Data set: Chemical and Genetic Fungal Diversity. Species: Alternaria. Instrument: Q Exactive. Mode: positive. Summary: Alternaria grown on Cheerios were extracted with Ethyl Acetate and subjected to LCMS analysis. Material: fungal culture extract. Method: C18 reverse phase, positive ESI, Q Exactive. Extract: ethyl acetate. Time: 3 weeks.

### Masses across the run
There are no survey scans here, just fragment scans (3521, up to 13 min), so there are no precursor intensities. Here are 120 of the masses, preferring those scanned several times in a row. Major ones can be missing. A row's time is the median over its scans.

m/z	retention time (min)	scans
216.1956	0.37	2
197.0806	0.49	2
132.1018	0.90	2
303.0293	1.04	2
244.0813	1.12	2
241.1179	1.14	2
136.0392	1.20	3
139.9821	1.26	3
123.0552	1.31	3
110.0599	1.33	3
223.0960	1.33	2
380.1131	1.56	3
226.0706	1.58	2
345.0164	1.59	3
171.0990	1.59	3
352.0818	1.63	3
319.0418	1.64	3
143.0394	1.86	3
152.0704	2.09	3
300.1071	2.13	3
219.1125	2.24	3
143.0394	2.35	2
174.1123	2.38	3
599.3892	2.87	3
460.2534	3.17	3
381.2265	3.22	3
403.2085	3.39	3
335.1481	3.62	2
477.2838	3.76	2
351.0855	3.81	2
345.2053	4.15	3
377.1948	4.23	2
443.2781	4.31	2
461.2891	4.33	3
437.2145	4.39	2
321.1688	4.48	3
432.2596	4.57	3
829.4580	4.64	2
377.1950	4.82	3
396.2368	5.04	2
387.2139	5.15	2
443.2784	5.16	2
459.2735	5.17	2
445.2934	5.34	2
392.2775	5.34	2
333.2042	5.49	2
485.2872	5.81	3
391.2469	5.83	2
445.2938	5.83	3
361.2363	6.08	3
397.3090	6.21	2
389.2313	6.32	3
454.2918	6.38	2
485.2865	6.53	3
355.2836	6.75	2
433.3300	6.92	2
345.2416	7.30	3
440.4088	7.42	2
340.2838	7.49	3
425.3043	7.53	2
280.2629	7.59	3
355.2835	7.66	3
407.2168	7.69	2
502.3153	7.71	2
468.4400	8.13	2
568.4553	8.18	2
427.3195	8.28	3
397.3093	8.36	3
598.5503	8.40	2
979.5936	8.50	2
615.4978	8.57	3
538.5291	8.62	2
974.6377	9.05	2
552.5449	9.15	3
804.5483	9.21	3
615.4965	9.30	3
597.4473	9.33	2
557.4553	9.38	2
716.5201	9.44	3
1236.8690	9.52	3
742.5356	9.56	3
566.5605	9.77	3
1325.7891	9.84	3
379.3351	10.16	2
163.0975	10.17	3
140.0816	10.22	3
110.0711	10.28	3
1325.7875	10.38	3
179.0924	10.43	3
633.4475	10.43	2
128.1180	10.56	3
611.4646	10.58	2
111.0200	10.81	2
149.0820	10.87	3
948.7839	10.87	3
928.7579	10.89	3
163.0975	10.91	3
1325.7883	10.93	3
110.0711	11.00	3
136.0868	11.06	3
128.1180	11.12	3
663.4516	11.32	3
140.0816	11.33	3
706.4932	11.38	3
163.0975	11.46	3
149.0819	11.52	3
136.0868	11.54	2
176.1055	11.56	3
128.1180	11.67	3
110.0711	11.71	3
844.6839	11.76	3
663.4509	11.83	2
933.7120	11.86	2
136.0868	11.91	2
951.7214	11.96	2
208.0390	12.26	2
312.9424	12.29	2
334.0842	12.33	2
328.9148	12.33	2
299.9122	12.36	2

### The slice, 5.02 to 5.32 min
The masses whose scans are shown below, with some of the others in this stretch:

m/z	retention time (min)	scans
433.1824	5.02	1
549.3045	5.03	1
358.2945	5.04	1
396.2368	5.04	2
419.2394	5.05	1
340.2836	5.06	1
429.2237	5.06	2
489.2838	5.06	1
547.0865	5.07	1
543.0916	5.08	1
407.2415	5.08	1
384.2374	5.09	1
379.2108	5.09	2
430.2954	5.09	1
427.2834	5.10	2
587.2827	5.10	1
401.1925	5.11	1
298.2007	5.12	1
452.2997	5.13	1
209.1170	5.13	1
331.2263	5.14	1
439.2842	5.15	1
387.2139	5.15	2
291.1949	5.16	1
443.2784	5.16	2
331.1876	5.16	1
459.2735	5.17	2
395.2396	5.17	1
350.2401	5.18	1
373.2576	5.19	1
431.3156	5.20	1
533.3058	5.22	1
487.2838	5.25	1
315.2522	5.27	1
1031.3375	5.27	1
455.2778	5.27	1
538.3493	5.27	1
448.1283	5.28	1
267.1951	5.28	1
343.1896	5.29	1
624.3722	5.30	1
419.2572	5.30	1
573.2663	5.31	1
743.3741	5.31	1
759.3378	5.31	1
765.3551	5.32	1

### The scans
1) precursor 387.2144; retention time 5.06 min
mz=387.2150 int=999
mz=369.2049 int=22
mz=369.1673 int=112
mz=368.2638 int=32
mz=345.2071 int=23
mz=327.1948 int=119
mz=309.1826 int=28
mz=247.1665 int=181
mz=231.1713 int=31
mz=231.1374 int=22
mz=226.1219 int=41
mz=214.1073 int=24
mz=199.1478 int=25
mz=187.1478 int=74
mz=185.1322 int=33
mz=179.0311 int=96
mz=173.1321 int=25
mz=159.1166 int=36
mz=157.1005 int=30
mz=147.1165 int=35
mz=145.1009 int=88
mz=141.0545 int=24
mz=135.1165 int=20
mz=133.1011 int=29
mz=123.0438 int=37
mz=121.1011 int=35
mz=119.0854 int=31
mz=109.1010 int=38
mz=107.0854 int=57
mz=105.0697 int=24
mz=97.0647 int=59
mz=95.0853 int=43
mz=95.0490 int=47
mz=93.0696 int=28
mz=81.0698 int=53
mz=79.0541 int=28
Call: Ion C21H32NaO5+, likely [M+Na]+ of C21H32O5; structure open. Confidence 0.74.
Peaks: 79.0541: C6H7+ | 81.0698: C6H9+ | 93.0696: C7H9+ | 95.0490: C6H7O+ | 95.0853: C7H11+ | 97.0647: C6H9O+ | 105.0697: C8H9+ | 107.0854: C8H11+ | 109.1010: C8H13+ | 119.0854: C9H11+ | 123.0438: C7H7O2+ | 133.1011: C10H13+ | 135.1165: C10H15+ | 141.0545: C7H9O3+ | 145.1009: C11H13+ | 147.1165: C11H15+ | 157.1005: C12H13+ | 159.1166: C12H15+ | 173.1321: C13H17+ | 179.0311: C7H8NaO4+ | 185.1322: C14H17+ | 187.1478: C14H19+ | 199.1478: C15H19+ | 231.1374: C15H19O2+ | 231.1713: C14H24NaO+ | 247.1665: C14H24NaO2+ | 309.1826: C19H26NaO2+ (loss of C2H6O3) | 327.1948: C21H27O3+ | 387.2150: precursor

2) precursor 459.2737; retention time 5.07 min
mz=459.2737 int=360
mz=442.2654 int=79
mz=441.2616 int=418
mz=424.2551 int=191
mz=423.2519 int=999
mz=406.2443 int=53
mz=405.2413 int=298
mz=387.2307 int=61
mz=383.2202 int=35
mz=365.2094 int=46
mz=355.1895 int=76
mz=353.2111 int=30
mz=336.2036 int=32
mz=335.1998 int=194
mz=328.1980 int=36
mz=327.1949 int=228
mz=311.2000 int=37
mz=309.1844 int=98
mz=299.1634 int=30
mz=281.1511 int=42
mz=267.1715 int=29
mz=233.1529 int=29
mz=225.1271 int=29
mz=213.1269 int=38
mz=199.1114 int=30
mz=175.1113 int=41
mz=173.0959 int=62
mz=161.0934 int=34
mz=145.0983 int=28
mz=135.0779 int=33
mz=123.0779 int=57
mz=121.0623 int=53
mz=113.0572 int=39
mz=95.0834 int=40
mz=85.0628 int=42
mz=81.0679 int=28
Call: Ion C27H39O6+, likely [M+H]+ of C27H38O6; structure open. Confidence 0.73. Class: Steroids and steroid derivatives.
Peaks: 173.0959: C12H13O+ | 175.1113: C12H15O+ | 309.1844: C21H25O2+ | 327.1949: C21H27O3+ | 355.1895: C22H27O4+ | 365.2094: C24H29O3+ | 387.2307: C27H31O2+ | 405.2413: C27H33O3+ (loss of 3 H2O) | 423.2519: C27H35O4+ (loss of 2 H2O) | 441.2616: C27H37O5+ (loss of H2O) | 459.2737: precursor

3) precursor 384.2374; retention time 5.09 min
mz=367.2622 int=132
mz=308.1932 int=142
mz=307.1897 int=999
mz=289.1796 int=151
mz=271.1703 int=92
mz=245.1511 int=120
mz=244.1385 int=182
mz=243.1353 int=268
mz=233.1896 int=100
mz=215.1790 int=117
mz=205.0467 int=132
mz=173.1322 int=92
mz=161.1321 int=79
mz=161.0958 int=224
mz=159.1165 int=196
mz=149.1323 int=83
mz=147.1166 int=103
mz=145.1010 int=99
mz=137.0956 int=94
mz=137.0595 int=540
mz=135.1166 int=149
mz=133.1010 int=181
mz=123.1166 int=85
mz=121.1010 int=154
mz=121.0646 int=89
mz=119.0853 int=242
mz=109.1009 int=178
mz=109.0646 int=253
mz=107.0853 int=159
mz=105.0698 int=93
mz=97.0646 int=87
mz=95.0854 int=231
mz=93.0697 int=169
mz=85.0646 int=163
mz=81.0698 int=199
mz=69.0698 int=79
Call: Ion C20H34NO6+, likely [M+NH4]+ of C20H30O6; structure open. Confidence 0.90.
Peaks: 69.0698: C5H9+ | 81.0698: C6H9+ | 85.0646: C5H9O+ | 93.0697: C7H9+ | 95.0854: C7H11+ | 97.0646: C6H9O+ | 105.0698: C8H9+ | 107.0853: C8H11+ | 109.0646: C7H9O+ | 109.1009: C8H13+ | 119.0853: C9H11+ | 121.0646: C8H9O+ | 123.1166: C9H15+ | 133.1010: C10H13+ | 135.1166: C10H15+ | 137.0595: C8H9O2+ | 137.0956: C9H13O+ | 145.1010: C11H13+ | 147.1166: C11H15+ | 149.1323: C11H17+ | 159.1165: C12H15+ | 161.0958: C11H13O+ | 161.1321: C12H17+ | 173.1322: C13H17+ | 215.1790: C16H23+ | 233.1896: C16H25O+ | 289.1796: C18H25O3+ | 307.1897: C18H27O4+ (loss of C2H7NO2)

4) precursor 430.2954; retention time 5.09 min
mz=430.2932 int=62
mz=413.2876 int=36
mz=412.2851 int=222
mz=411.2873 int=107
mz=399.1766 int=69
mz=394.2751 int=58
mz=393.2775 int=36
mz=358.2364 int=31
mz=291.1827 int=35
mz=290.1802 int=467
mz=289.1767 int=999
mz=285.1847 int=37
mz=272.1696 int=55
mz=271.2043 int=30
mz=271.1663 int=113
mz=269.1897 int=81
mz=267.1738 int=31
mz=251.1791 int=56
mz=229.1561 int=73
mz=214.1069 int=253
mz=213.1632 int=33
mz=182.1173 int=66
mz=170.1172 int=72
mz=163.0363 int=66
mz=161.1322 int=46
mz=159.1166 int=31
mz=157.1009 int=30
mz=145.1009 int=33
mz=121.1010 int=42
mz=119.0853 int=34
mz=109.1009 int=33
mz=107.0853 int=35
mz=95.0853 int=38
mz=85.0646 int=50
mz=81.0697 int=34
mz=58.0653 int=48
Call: The ion is C26H40NO4+. This scan alone may not settle the call.

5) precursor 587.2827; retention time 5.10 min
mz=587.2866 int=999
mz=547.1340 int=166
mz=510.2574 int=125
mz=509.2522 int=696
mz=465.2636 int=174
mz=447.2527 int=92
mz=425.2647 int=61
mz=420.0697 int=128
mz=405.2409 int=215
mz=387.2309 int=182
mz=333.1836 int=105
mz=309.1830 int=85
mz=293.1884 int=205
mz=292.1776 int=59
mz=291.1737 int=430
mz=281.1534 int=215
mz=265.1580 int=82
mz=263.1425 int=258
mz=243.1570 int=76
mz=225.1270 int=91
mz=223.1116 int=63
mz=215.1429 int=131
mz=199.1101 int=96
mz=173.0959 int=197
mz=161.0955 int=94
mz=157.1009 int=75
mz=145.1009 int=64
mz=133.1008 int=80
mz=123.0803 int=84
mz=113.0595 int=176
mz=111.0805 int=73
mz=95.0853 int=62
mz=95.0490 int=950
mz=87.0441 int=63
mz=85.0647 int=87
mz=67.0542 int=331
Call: By mass alone: 157.1009 C12H13+, 145.1009 C11H13+, 133.1008 C10H13+, 123.0803 C8H11O+, 113.0595 C6H9O2+, 111.0805 C7H11O+, 95.0853 C7H11+, 95.0490 C6H7O+, 87.0441 C4H7O2+, 85.0647 C5H9O+, 67.0542 C5H7+.

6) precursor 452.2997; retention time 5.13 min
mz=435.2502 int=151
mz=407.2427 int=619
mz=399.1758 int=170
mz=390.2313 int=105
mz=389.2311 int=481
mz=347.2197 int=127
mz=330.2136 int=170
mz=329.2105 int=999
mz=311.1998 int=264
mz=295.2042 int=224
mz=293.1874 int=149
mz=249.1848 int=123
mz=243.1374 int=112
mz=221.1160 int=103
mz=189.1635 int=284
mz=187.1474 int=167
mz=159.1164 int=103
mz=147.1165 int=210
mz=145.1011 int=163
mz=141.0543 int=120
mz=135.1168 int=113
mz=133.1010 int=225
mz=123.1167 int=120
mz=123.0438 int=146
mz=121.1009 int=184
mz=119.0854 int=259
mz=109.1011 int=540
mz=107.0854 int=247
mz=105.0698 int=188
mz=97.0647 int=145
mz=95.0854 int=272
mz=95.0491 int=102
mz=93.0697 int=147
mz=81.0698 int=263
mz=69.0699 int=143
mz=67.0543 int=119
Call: Ion C25H42NO6+, likely [M+NH4]+ of C25H38O6; structure open. Confidence 0.80.
Peaks: 67.0543: C5H7+ | 69.0699: C5H9+ | 81.0698: C6H9+ | 93.0697: C7H9+ | 95.0491: C6H7O+ | 95.0854: C7H11+ | 97.0647: C6H9O+ | 105.0698: C8H9+ | 107.0854: C8H11+ | 109.1011: C8H13+ | 119.0854: C9H11+ | 123.0438: C7H7O2+ | 123.1167: C9H15+ | 133.1010: C10H13+ | 135.1168: C10H15+ | 141.0543: C7H9O3+ | 145.1011: C11H13+ | 147.1165: C11H15+ | 159.1164: C12H15+ | 187.1474: C14H19+ | 189.1635: C14H21+ | 221.1160: C13H17O3+ | 243.1374: C16H19O2+ | 249.1848: C16H25O2+ | 389.2311: C23H33O5+ | 407.2427: C23H35O6+ (loss of C2H7N)

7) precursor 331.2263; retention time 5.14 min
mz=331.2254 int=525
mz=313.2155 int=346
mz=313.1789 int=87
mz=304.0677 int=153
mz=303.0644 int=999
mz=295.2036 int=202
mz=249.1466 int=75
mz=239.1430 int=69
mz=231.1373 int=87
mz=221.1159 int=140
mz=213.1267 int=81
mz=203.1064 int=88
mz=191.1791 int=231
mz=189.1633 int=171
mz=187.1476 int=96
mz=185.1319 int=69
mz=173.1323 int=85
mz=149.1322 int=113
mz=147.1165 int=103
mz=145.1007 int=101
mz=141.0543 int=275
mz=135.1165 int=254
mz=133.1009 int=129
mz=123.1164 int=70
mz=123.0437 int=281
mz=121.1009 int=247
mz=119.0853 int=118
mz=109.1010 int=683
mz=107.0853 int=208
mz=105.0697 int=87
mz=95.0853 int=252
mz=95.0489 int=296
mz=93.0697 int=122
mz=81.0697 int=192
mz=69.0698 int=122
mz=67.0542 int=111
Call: Ion C21H31O3+, likely [M+H]+ of C21H30O3; structure open. Confidence 0.86. Class: Prenol lipids.
Peaks: 67.0542: C5H7+ | 69.0698: C5H9+ | 81.0697: C6H9+ | 93.0697: C7H9+ | 95.0489: C6H7O+ | 95.0853: C7H11+ | 105.0697: C8H9+ | 107.0853: C8H11+ | 109.1010: C8H13+ | 119.0853: C9H11+ | 123.0437: C7H7O2+ | 123.1164: C9H15+ | 133.1009: C10H13+ | 135.1165: C10H15+ | 141.0543: C7H9O3+ | 145.1007: C11H13+ | 147.1165: C11H15+ | 149.1322: C11H17+ | 173.1323: C13H17+ | 185.1319: C14H17+ | 187.1476: C14H19+ | 189.1633: C14H21+ | 191.1791: C14H23+ | 203.1064: C13H15O2+ | 213.1267: C15H17O+ | 221.1159: C13H17O3+ | 231.1373: C15H19O2+ | 313.2155: C21H29O2+ (loss of H2O) | 331.2254: precursor

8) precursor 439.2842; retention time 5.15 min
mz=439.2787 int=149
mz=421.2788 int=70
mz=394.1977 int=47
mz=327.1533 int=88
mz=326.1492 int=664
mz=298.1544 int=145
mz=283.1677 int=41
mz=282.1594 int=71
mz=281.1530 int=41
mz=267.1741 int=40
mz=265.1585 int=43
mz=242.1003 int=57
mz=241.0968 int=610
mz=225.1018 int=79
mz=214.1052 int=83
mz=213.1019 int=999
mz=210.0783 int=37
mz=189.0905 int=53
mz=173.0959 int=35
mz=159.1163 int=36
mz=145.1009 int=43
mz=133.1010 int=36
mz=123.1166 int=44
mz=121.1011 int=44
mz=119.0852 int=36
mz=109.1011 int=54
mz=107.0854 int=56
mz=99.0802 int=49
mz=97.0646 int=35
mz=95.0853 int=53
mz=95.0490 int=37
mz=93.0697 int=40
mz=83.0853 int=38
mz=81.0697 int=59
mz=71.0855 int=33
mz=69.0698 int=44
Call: The ion is C28H39O4+. This scan alone may not settle the call. Some main peaks are unassigned, so the spectrum may be mixed.

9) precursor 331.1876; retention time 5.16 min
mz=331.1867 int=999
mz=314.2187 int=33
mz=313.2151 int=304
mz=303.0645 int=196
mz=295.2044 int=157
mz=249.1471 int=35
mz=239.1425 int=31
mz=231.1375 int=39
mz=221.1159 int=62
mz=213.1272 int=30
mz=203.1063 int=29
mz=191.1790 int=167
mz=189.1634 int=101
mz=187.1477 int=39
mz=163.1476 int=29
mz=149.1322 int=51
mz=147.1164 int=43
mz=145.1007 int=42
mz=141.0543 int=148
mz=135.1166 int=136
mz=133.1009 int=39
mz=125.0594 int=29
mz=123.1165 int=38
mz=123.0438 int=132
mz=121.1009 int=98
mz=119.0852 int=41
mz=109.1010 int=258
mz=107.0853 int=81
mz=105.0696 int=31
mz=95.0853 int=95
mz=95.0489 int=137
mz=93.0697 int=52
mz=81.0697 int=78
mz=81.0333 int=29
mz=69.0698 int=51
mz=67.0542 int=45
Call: The ion is C18H28NaO4+. Another ion of the same compound would help confirm this. Confidence 0.95.
Peaks: 67.0542: C5H7+ | 69.0698: C5H9+ | 81.0333: C5H5O+ | 81.0697: C6H9+ | 93.0697: C7H9+ | 95.0489: C6H7O+ | 95.0853: C7H11+ | 105.0696: C8H9+ | 107.0853: C8H11+ | 109.1010: C8H13+ | 119.0852: C9H11+ | 123.0438: C7H7O2+ | 123.1165: C9H15+ | 125.0594: C7H9O2+ | 133.1009: C10H13+ | 135.1166: C10H15+ | 141.0543: C7H9O3+ | 145.1007: C11H13+ | 147.1164: C11H15+ | 149.1322: C11H17+ | 163.1476: C12H19+ | 187.1477: C14H19+ | 189.1634: C14H21+ | 191.1790: C14H23+ | 203.1063: C13H15O2+ | 213.1272: C15H17O+ | 221.1159: C13H17O3+ | 231.1375: C15H19O2+ | 239.1425: C17H19O+ | 249.1471: C15H21O3+ (loss of C3H7NaO) | 331.1867: precursor

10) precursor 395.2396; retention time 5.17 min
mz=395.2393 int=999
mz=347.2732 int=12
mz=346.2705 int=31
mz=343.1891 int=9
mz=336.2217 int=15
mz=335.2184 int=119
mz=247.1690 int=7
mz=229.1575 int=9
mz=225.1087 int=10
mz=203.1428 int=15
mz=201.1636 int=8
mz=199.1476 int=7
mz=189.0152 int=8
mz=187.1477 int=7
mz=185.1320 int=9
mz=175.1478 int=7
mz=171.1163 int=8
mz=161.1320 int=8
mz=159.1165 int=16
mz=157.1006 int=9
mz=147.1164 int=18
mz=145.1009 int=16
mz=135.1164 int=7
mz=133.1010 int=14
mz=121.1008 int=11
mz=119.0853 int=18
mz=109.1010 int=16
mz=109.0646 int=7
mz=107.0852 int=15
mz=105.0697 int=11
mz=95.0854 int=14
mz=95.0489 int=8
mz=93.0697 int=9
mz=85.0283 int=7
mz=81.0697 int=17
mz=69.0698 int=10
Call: Ion formula probably C20H36NaO6+. Confidence 0.82.
Peaks: 69.0698: C5H9+ | 81.0697: C6H9+ | 85.0283: C4H5O2+ | 93.0697: C7H9+ | 95.0489: C6H7O+ | 95.0854: C7H11+ | 105.0697: C8H9+ | 107.0852: C8H11+ | 109.0646: C7H9O+ | 109.1010: C8H13+ | 119.0853: C9H11+ | 133.1010: C10H13+ | 135.1164: C10H15+ | 145.1009: C11H13+ | 147.1164: C11H15+ | 157.1006: C12H13+ | 159.1165: C12H15+ | 161.1320: C12H17+ | 171.1163: C13H15+ | 175.1478: C13H19+ | 185.1320: C14H17+ | 187.1477: C14H19+ | 199.1476: C15H19+ | 201.1636: C15H21+ | 203.1428: C14H19O+ | 225.1087: C10H18NaO4+ | 335.2184: C18H32NaO4+ (loss of C2H4O2) | 395.2393: precursor

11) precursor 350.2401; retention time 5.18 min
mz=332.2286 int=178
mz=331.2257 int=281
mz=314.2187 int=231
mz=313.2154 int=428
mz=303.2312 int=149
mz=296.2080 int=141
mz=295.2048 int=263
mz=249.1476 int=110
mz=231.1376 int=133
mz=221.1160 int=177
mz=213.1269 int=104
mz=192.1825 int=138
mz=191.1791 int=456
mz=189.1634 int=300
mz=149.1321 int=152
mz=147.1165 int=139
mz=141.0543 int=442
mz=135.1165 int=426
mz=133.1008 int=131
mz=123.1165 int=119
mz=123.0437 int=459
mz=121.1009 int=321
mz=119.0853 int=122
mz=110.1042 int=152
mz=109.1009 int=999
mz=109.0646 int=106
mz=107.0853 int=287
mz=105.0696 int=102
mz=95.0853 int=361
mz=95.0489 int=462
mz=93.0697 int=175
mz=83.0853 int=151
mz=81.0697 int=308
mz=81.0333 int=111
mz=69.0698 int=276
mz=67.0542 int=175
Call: Ion C21H33O4+, likely [M+H]+ of C21H32O4; structure open. What was isolated is the M+1 isotope of that ion. Confidence 0.74.

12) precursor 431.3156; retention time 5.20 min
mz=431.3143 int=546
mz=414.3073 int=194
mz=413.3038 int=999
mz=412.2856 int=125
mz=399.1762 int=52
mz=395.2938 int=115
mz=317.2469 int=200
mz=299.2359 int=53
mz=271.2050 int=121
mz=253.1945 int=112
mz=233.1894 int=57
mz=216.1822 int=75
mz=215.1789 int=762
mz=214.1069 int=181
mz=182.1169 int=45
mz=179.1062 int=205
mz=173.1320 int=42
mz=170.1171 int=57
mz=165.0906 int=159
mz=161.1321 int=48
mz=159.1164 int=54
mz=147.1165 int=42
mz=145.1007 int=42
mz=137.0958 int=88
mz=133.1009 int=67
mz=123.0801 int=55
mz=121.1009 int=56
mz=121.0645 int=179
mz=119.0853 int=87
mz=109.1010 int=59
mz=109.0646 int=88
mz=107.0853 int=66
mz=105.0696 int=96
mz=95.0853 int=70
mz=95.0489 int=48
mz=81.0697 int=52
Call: Ion C27H43O4+, likely [M+H]+ of C27H42O4; structure open. Confidence 0.74.
Chance of each structure for C27H42O4 [M+H]+: 8% Hecogenin, CC1CCC2(OC1)OC1CC3C4CCC5CC(O)CCC5(C)C4CC(=O)C3(C)C1C2C | 5% CC1CCC2(OC1)OC1CC3C4CCC5CCCCC5(C)C4CC(=O)C3(C)C1C2CO | 5% CC1CCC2(OC1)OC1C(=O)C3C4CCC5CCCCC5(C)C4CCC3(C)C1C2CO | 5% CC1CCC2(OC1)OC1CC3C4CCC5CC(O)CCC5(C)C4C(=O)CC3(C)C1C2C | 4% CC1CCC2(OC1)OC1CC3C4CCC5CCCCC5(C)C4C(=O)CC3(C)C1C2CO | 73% not listed
Peaks: 81.0697: C6H9+ | 95.0489: C6H7O+ | 95.0853: C7H11+ | 105.0696: C8H9+ | 107.0853: C8H11+ | 109.0646: C7H9O+ | 109.1010: C8H13+ | 119.0853: C9H11+ | 121.0645: C8H9O+ | 123.0801: C8H11O+ | 133.1009: C10H13+ | 137.0958: C9H13O+ | 145.1007: C11H13+ | 147.1165: C11H15+ | 159.1164: C12H15+ | 161.1321: C12H17+ | 165.0906: C10H13O2+ | 173.1320: C13H17+ | 179.1062: C11H15O2+ | 215.1789: C16H23+ | 233.1894: C16H25O+ | 253.1945: C19H25+ | 271.2050: C19H27O+ | 299.2359: C21H31O+ | 317.2469: C21H33O2+ | 395.2938: C27H39O2+ (loss of 2 H2O) | 413.3038: C27H41O3+ (loss of H2O) | 431.3143: precursor

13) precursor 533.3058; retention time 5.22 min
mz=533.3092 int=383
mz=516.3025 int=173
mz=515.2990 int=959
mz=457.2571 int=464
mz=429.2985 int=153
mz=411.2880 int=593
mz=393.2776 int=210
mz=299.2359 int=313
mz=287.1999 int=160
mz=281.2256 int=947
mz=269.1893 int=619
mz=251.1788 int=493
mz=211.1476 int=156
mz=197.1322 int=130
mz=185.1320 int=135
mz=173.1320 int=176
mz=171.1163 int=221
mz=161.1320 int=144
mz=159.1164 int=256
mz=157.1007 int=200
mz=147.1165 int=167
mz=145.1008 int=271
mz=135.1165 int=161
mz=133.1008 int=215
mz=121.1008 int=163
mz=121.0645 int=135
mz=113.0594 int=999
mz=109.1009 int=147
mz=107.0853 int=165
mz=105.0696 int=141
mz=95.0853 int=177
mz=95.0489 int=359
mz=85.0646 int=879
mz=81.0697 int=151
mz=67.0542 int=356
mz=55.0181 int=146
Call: By mass alone: 173.1320 C13H17+, 171.1163 C13H15+, 161.1320 C12H17+, 159.1164 C12H15+, 157.1007 C12H13+, 147.1165 C11H15+, 145.1008 C11H13+, 135.1165 C10H15+, 133.1008 C10H13+, 121.0645 C8H9O+, 113.0594 C6H9O2+, 109.1009 C8H13+, 107.0853 C8H11+, 105.0696 C8H9+, 95.0853 C7H11+, 95.0489 C6H7O+, 85.0646 C5H9O+, 81.0697 C6H9+, 67.0542 C5H7+, 55.0181 C3H3O+. Candidate ion formulas, none certain: C28H46NaO8+ 0.49.

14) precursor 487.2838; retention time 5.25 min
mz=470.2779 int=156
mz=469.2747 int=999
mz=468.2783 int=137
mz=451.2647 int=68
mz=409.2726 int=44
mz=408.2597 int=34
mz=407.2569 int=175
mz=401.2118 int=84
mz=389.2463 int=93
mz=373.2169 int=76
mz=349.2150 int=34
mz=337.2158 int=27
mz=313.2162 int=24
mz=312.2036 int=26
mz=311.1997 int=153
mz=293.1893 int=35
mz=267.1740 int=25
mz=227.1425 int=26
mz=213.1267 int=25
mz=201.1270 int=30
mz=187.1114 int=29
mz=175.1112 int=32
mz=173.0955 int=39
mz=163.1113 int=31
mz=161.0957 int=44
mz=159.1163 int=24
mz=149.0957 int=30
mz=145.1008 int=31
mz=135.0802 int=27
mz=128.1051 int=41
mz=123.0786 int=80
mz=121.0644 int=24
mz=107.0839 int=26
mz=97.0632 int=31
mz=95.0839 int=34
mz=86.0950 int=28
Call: Mass differences fit H2O to 469.2747.

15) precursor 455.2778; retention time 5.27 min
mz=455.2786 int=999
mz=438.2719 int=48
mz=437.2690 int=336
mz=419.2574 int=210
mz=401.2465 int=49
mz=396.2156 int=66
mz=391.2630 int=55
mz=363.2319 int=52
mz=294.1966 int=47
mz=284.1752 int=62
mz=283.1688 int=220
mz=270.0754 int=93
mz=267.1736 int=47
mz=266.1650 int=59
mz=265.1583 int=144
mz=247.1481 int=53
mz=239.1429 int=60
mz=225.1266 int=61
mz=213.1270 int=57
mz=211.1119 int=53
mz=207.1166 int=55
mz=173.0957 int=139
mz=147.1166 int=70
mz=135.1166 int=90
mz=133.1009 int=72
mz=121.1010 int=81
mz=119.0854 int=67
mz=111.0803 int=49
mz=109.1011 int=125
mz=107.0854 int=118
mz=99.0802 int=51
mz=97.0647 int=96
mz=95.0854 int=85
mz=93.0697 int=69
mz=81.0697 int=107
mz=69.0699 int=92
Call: The ion is C28H39O5+. Confidence 0.99.
Peaks: 69.0699: C5H9+ | 81.0697: C6H9+ | 93.0697: C7H9+ | 95.0854: C7H11+ | 97.0647: C6H9O+ | 99.0802: C6H11O+ | 107.0854: C8H11+ | 109.1011: C8H13+ | 111.0803: C7H11O+ | 119.0854: C9H11+ | 133.1009: C10H13+ | 135.1166: C10H15+ | 147.1166: C11H15+ | 173.0957: C12H13O+ | 207.1166: C16H15+ | 211.1119: C15H15O+ | 213.1270: C15H17O+ | 225.1266: C16H17O+ | 239.1429: C17H19O+ | 247.1481: C19H19+ | 265.1583: C19H21O+ | 267.1736: C19H23O+ | 283.1688: C19H23O2+ | 294.1966: C21H26O+• | 363.2319: C25H31O2+ (loss of C3H8O3) | 391.2630: C27H35O2+ (loss of CH2O2 + H2O) | 401.2465: C28H33O2+ (loss of 3 H2O) | 419.2574: C28H35O3+ (loss of 2 H2O) | 437.2690: C28H37O4+ (loss of H2O) | 455.2786: precursor

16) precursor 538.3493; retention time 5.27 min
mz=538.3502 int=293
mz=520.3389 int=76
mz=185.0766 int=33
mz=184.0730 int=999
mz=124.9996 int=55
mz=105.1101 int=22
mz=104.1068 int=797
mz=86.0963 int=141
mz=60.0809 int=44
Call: Lipid LPC 18:1;O (C26H52NO8P, [M+H]+); chains and positions are not fixed. Confidence 0.91.
Peaks: 60.0809: C3H10N+ | 86.0963: C5H12N+ | 104.1068: C5H14NO+ | 124.9996: C2H6O4P+ | 184.0730: C5H15NO4P+ | 520.3389: C26H51NO7P+ (loss of H2O) | 538.3502: precursor

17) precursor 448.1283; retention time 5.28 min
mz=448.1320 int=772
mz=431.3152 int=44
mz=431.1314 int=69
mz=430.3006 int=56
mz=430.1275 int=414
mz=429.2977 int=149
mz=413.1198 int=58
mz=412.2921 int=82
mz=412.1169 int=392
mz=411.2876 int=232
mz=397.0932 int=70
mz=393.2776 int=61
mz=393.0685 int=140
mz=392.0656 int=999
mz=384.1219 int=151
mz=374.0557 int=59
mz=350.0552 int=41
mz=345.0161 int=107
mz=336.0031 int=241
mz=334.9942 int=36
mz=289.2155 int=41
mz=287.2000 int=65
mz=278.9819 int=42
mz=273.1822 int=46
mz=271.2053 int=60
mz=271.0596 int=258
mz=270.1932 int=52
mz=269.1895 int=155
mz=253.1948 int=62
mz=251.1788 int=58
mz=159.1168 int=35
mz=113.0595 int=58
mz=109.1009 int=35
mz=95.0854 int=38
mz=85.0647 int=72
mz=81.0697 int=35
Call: Mass differences fit C4H8 to 392.0656. By mass alone: 113.0595 C6H9O2+, 85.0647 C5H9O+.

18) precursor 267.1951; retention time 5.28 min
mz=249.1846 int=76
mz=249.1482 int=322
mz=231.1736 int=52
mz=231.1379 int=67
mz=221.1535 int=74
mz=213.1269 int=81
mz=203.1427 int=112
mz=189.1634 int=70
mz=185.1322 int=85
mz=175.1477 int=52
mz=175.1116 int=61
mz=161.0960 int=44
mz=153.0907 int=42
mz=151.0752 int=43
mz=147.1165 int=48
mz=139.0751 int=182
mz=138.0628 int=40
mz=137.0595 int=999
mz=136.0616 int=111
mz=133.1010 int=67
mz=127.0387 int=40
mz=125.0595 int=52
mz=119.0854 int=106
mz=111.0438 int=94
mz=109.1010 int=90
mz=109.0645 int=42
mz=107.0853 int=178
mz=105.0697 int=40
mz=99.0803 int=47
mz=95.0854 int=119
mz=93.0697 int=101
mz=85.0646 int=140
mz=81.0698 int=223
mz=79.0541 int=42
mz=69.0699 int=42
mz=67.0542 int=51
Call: The ion is C16H27O3+. Confidence 0.99.
Peaks: 67.0542: C5H7+ | 69.0699: C5H9+ | 79.0541: C6H7+ | 81.0698: C6H9+ | 85.0646: C5H9O+ | 93.0697: C7H9+ | 95.0854: C7H11+ | 99.0803: C6H11O+ | 105.0697: C8H9+ | 107.0853: C8H11+ | 109.0645: C7H9O+ | 109.1010: C8H13+ | 111.0438: C6H7O2+ | 119.0854: C9H11+ | 125.0595: C7H9O2+ | 127.0387: C6H7O3+ | 133.1010: C10H13+ | 137.0595: C8H9O2+ | 139.0751: C8H11O2+ | 147.1165: C11H15+ | 151.0752: C9H11O2+ | 153.0907: C9H13O2+ | 175.1477: C13H19+ (loss of C3H8O3) | 185.1322: C14H17+ | 189.1634: C14H21+ (loss of C2H6O3) | 203.1427: C14H19O+ | 221.1535: C14H21O2+ (loss of C2H6O) | 231.1736: C16H23O+ (loss of 2 H2O) | 249.1846: C16H25O2+ (loss of H2O)

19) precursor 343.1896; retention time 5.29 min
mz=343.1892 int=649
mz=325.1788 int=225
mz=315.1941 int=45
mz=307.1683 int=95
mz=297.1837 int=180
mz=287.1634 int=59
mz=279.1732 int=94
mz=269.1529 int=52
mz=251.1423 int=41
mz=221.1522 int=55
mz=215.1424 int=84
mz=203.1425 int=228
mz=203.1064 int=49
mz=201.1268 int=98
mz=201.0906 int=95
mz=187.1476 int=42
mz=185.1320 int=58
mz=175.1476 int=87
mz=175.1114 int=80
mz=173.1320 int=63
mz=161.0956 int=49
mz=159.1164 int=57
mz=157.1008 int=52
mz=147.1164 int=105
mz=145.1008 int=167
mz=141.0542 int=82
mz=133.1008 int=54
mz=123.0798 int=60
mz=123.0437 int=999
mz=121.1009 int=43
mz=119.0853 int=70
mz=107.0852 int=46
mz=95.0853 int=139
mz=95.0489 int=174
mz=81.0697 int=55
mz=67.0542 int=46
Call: The ion is C21H27O4+. Confidence 1.00. Class: Prenol lipids.
Peaks: 67.0542: C5H7+ | 81.0697: C6H9+ | 95.0489: C6H7O+ | 95.0853: C7H11+ | 107.0852: C8H11+ | 119.0853: C9H11+ | 123.0437: C7H7O2+ | 123.0798: C8H11O+ | 133.1008: C10H13+ | 141.0542: C7H9O3+ | 145.1008: C11H13+ | 147.1164: C11H15+ | 157.1008: C12H13+ | 159.1164: C12H15+ | 161.0956: C11H13O+ | 173.1320: C13H17+ | 175.1114: C12H15O+ | 175.1476: C13H19+ | 185.1320: C14H17+ | 187.1476: C14H19+ | 201.0906: C13H13O2+ | 201.1268: C14H17O+ | 203.1064: C13H15O2+ | 203.1425: C14H19O+ | 215.1424: C15H19O+ | 251.1423: C18H19O+ (loss of C3H8O3) | 269.1529: C18H21O2+ (loss of C3H6O2) | 279.1732: C20H23O+ (loss of CH2O2 + H2O) | 287.1634: C18H23O3+ (loss of C3H4O) | 297.1837: C20H25O2+ (loss of CH2O2) | 307.1683: C21H23O2+ (loss of 2 H2O) | 315.1941: C20H27O3+ (loss of CO) | 325.1788: C21H25O3+ (loss of H2O) | 343.1892: precursor

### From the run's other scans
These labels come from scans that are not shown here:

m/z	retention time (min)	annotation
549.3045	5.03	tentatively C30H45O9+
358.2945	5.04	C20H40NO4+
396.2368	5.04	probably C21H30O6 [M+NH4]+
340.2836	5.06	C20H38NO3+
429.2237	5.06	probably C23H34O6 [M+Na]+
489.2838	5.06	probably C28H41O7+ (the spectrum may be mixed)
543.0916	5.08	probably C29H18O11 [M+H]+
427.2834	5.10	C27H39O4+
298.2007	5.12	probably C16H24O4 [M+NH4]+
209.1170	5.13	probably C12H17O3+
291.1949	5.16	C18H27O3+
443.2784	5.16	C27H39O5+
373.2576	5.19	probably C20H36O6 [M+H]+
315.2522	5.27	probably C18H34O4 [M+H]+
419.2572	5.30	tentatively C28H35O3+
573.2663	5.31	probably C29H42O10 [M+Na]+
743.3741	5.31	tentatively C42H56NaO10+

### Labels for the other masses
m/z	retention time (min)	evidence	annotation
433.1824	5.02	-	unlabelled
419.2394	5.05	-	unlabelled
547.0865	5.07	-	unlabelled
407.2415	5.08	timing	probably [M+H]+ of the molecule that gives 429.2237 (C23H34O6)
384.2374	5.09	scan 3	probably C20H30O6 [M+NH4]+
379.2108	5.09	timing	probably [M+H]+ of the molecule that gives 396.2368 (C21H30O6)
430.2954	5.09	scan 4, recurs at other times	probably C26H40NO4+ (perhaps background, or a peak's tail)
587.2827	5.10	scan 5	unlabelled
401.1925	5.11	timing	probably [M+Na]+ of the molecule that gives 396.2368 (C21H30O6)
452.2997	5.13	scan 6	probably C25H38O6 [M+NH4]+
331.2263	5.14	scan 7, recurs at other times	probably C21H30O3 [M+H]+ (perhaps background, or a peak's tail)
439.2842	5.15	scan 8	probably C28H39O4+ (the spectrum may be mixed)
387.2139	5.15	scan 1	probably C21H32O5 [M+Na]+
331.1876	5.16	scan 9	probably C18H28NaO4+
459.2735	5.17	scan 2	probably C27H38O6 [M+H]+
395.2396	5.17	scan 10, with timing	probably [M+Na]+ of the molecule that gives 373.2576 (C20H36O6)
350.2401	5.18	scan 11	perhaps an isotope peak of C21H33O4+
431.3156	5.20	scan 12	probably C27H42O4 [M+H]+
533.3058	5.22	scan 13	unlabelled
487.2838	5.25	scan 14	unlabelled
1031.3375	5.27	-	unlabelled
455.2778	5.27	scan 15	C28H39O5+
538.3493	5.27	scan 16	LPC 18:1;O, C26H52NO8P [M+H]+
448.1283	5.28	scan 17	unlabelled
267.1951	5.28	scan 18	C16H27O3+
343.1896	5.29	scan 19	C21H27O4+
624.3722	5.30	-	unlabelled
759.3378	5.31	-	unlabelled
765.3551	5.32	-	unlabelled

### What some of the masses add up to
- At 5.04 min, 3 masses probably come from one molecule, C21H30O6: 396.2368 [M+NH4]+, 379.2108 [M+H]+ and 401.1925 [M+Na]+.
- At 5.06 min, 2 masses probably come from one molecule, C23H34O6: 429.2237 [M+Na]+ and 407.2415 [M+H]+.
- At 5.19 min, 2 masses probably come from one molecule, C20H36O6: 373.2576 [M+H]+ and 395.2396 [M+Na]+.